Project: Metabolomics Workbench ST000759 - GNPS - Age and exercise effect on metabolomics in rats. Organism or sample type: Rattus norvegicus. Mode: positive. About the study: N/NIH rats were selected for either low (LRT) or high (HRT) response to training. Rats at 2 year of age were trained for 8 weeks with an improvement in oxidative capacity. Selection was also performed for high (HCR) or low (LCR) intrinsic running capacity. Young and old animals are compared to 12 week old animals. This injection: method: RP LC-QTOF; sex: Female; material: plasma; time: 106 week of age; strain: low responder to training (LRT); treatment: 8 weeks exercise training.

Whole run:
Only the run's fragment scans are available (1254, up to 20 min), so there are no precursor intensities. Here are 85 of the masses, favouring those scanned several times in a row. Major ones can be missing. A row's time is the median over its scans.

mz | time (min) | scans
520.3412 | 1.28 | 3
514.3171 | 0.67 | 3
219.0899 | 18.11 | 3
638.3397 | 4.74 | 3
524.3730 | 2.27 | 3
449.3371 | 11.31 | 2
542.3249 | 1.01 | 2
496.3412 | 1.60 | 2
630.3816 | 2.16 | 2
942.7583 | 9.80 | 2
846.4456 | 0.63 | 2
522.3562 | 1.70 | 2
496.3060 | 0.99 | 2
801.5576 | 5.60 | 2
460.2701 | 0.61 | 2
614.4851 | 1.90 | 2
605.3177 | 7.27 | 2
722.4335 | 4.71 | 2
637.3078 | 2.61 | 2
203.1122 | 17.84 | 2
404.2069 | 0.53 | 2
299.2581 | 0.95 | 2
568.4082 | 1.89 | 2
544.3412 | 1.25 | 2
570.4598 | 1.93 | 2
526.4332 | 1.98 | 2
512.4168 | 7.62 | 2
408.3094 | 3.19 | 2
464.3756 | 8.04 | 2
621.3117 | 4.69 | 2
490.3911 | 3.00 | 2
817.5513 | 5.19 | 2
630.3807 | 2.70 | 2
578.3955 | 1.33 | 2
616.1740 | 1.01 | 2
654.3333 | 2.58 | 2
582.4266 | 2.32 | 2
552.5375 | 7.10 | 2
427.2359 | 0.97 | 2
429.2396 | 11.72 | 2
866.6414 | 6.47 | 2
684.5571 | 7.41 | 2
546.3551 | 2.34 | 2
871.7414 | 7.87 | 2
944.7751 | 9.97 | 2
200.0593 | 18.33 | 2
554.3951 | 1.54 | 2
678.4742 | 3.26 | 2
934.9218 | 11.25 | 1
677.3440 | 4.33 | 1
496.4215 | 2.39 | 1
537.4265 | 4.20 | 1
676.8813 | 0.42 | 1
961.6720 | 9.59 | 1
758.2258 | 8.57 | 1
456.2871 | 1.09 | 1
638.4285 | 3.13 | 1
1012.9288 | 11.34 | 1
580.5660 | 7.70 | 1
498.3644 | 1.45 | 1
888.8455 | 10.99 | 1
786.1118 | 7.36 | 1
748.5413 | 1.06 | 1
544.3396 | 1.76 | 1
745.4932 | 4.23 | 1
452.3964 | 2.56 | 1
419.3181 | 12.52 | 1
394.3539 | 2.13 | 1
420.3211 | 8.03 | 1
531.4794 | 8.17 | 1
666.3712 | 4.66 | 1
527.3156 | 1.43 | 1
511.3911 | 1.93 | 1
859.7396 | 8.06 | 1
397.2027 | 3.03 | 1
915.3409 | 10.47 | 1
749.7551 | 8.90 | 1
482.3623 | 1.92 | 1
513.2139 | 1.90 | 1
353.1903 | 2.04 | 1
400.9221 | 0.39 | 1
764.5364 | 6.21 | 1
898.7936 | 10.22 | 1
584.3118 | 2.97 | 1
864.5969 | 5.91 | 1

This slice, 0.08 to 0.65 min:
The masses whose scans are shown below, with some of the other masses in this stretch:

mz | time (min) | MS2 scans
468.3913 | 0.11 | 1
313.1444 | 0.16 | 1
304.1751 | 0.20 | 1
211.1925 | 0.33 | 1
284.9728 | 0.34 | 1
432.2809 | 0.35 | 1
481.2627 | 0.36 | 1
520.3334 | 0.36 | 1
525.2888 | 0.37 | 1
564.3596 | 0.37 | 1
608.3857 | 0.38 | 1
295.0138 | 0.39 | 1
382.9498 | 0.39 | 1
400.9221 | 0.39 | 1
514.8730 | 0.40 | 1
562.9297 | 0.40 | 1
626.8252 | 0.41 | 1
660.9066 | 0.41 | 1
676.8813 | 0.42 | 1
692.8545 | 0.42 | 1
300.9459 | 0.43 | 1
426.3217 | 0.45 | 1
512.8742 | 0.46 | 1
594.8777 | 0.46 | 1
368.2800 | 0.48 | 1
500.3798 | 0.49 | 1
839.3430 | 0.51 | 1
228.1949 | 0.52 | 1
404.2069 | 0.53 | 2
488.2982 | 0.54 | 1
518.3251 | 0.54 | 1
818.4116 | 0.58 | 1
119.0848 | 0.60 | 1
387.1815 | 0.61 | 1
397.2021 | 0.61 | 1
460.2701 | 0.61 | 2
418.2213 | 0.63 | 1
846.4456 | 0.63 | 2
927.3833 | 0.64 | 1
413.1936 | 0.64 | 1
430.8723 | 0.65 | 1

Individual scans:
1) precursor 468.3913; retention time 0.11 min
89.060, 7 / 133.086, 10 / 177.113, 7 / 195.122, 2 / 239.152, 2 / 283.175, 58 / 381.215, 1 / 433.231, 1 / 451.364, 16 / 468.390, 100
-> Tentatively Hexaethylene glycol monododecyl ether, CCCCCCCCCCCCOCCOCCOCCOCCOCCOCCO or a related isomer (C24H50O7, [M+NH4]+). Likely class: Organooxygen compounds.
Assigned peaks:
  m/z 283.175 C12H27O7+
  m/z 451.364 C24H51O7+ (NH3 lost)
  m/z 468.390 C24H54NO7+ (precursor)
Chance of each structure for C24H50O7 [M+NH4]+:
  Hexaethylene glycol monododecyl ether, CCCCCCCCCCCCOCCOCCOCCOCCOCCOCCO 0.27
  CCCCCCCCCCC(C)OCCOCCOCCOCCOCCOCCO (in silico) 0.04
  CCCCCCCC(CCCC)OCCOCCOCCOCCOCCOCCO 0.03
  none of these 0.66

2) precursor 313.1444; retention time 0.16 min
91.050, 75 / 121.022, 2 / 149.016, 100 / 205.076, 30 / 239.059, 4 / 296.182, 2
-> Tentative composition C19H21O4+. Much of the strong signal is not assigned to this ion.

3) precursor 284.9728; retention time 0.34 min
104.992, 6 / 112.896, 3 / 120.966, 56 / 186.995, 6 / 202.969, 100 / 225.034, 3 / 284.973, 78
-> Likely inorganic or metal-containing ion.

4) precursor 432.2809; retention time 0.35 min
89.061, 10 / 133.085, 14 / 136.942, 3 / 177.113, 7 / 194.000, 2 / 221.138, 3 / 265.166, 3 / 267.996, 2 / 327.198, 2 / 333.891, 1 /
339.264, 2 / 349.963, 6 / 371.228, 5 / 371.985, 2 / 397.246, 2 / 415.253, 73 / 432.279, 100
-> Likely Nonaethylene glycol, OCCOCCOCCOCCOCCOCCOCCOCCOCCO (C18H38O10, [M+NH4]+).
Assigned peaks:
  m/z 89.061 C4H9O2+
  m/z 133.085 C6H13O3+
  m/z 177.113 C8H17O4+
  m/z 371.228 C16H35O9+ (C2H7NO lost)
  m/z 415.253 C18H39O10+ (NH3 lost)
  m/z 432.279 C18H42NO10+ (precursor)
Chance of each structure for C18H38O10 [M+NH4]+:
  Nonaethylene glycol, OCCOCCOCCOCCOCCOCCOCCOCCOCCO 0.82
  none of these 0.18

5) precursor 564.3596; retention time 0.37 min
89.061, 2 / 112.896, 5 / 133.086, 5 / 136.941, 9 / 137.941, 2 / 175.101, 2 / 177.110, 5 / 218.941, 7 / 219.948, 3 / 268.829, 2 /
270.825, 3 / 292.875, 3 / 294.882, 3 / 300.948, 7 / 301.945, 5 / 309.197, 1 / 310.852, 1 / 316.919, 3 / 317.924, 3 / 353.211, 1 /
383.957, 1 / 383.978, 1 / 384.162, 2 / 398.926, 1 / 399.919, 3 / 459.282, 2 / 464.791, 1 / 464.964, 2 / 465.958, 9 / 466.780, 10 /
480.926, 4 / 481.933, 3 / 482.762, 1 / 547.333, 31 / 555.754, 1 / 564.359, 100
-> Mass differences fit NH3 to 547.333. Small ions: 89.061 C4H9O2+. Formula: undetermined. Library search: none.

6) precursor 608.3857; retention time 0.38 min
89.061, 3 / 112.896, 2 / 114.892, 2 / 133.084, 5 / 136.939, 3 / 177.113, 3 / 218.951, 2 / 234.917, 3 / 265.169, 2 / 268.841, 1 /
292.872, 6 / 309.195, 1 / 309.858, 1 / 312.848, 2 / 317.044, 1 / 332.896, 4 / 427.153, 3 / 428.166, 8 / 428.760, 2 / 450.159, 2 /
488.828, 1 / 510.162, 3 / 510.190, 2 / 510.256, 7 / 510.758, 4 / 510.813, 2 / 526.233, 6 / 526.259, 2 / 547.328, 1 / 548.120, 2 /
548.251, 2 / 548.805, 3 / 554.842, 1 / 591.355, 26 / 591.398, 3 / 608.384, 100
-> Mass differences fit NH3 to 591.355. Small ions: 89.061 C4H9O2+. Formula: undetermined. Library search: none.

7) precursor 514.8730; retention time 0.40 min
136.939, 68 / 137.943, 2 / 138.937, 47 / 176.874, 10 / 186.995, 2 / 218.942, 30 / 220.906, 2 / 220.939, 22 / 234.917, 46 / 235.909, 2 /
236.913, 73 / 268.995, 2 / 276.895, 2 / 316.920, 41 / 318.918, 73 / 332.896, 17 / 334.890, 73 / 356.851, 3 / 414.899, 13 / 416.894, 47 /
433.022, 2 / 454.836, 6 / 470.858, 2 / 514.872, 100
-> Likely inorganic or metal-containing ion.

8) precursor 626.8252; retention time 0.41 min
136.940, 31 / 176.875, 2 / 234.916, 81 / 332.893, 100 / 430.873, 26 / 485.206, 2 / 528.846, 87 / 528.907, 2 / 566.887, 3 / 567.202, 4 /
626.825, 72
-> Likely inorganic or metal-containing ion.

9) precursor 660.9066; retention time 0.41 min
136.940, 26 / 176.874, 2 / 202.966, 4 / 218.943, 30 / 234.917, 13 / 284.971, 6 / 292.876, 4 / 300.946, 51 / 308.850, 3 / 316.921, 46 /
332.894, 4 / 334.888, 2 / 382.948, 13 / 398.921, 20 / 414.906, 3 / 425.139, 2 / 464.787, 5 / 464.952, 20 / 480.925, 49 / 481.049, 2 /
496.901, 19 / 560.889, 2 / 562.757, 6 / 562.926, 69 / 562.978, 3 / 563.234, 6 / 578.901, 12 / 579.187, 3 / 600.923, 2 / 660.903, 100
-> Likely inorganic or metal-containing ion.

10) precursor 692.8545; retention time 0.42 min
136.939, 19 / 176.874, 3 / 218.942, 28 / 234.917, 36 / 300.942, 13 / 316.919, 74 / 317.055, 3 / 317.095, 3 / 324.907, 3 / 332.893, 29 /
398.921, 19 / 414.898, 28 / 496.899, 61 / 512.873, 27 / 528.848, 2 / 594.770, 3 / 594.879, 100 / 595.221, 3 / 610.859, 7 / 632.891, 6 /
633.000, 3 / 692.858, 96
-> Likely inorganic or metal-containing ion.

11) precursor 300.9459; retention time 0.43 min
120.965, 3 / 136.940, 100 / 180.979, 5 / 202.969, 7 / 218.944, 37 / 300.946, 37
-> Likely inorganic or metal-containing ion.

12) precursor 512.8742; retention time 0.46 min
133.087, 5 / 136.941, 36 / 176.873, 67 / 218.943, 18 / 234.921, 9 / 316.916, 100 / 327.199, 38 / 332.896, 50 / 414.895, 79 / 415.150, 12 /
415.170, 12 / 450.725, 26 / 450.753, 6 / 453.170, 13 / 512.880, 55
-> Likely inorganic or metal-containing ion.

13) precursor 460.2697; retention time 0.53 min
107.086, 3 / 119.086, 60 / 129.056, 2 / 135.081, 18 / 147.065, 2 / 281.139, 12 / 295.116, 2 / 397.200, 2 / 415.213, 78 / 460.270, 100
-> Tentative composition C26H38NO6+.
Assigned peaks:
  m/z 119.086 C9H11+
  m/z 135.081 C9H11O+
  m/z 281.139 C15H21O5+
  m/z 415.213 C24H31O6+ (C2H7N lost)
  m/z 460.270 C26H38NO6+ (precursor)

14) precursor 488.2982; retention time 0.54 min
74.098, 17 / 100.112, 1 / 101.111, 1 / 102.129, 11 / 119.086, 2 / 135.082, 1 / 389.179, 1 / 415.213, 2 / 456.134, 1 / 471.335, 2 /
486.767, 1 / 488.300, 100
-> Small ions: 119.086 C9H11+, 102.129 C6H16N+. Formula: undetermined. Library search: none.

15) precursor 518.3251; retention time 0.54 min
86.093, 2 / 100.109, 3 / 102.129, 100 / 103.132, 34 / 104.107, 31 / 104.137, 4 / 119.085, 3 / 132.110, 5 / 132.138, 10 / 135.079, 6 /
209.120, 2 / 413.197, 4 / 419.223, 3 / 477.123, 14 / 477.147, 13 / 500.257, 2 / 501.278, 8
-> Small ions: 132.138 C7H18NO+, 104.107 C5H14NO+, 102.129 C6H16N+. Often a marker: 104.107 (choline); isomers are possible. Formula: undetermined. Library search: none.

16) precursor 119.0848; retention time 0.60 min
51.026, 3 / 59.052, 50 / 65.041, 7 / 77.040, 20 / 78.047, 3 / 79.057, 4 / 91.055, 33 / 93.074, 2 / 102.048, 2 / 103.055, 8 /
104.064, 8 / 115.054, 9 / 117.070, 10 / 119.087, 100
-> Small ions: 117.070 C9H9+, 103.055 C8H7+, 91.055 C7H7+. Often a marker: 91.055 (benzyl or tropylium); isomers are possible. Formula: undetermined. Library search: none.

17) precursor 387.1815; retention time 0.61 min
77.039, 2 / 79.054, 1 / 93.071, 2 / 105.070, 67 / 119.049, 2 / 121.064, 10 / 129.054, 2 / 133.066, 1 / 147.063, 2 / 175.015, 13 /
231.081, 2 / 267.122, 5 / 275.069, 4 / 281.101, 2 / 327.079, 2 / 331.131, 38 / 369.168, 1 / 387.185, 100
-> [M+H]+ of C22H26O6; best candidate, uncertain: Cc1ccc(C2OC3COC(c4ccc(C)cc4)OC3C(C(O)CO)O2)cc1.
Assigned peaks:
  m/z 105.070 C8H9+
  m/z 121.064 C8H9O+
  m/z 267.122 C14H19O5+
  m/z 387.185 C22H27O6+ (precursor)
Chance of each structure for C22H26O6 [M+H]+:
  Cc1ccc(C2OC3COC(c4ccc(C)cc4)OC3C(C(O)CO)O2)cc1 0.51
  Cc1ccc(C2OCC(C(O)C(O)C3COC(c4ccc(C)cc4)O3)O2)cc1 0.05
  none of these 0.44

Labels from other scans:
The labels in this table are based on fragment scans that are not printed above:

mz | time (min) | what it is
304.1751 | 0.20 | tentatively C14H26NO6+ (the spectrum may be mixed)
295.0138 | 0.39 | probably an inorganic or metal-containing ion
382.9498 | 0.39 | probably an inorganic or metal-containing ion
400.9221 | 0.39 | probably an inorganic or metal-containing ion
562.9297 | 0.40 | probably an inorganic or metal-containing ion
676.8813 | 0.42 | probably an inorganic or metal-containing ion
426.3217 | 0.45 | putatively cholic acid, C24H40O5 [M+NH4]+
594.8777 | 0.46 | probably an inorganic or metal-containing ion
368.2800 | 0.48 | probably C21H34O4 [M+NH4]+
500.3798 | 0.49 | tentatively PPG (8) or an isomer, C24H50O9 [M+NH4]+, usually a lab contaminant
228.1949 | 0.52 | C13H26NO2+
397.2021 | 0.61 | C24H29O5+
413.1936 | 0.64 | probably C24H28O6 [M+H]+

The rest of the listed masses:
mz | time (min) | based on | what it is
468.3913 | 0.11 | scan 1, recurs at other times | tentatively Hexaethylene glycol monododecyl ether or an isomer, C24H50O7 [M+NH4]+, usually a lab contaminant (perhaps background, or a peak's tail)
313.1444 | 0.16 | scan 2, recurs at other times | tentatively C19H21O4+ (the spectrum may be mixed) (perhaps background, or a peak's tail)
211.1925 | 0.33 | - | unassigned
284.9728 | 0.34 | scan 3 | probably an inorganic or metal-containing ion
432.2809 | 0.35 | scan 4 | likely Nonaethylene glycol, C18H38O10 [M+NH4]+, usually a lab contaminant
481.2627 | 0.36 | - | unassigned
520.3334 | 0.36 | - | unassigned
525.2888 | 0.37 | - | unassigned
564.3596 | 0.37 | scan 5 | unassigned
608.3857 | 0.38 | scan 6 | unassigned
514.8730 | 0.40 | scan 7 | probably an inorganic or metal-containing ion
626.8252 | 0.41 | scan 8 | probably an inorganic or metal-containing ion
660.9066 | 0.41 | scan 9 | probably an inorganic or metal-containing ion
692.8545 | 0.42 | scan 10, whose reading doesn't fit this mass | unassigned
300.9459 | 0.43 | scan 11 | probably an inorganic or metal-containing ion
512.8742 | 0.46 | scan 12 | probably an inorganic or metal-containing ion
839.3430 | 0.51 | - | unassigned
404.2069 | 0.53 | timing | probably [M+NH4]+ of the molecule that gives 387.1815 (C22H26O6)
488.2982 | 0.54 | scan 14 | unassigned
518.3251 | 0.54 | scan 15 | unassigned
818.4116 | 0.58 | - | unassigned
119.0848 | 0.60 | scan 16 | unassigned
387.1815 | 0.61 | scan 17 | tentatively Cc1ccc(C2OC3COC(c4ccc(C)cc4)OC3C(C(O)CO)O2)cc1, C22H26O6 [M+H]+
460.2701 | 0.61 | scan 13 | tentatively C26H38NO6+
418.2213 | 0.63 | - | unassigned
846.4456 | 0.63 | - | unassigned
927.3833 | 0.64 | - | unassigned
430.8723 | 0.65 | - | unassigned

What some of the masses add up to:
- At 0.61 min, 2 masses probably come from one molecule, tentatively Cc1ccc(C2OC3COC(c4ccc(C)cc4)OC3C(C(O)CO)O2)cc1 (C22H26O6): 387.1815 [M+H]+ and 404.2069 [M+NH4]+.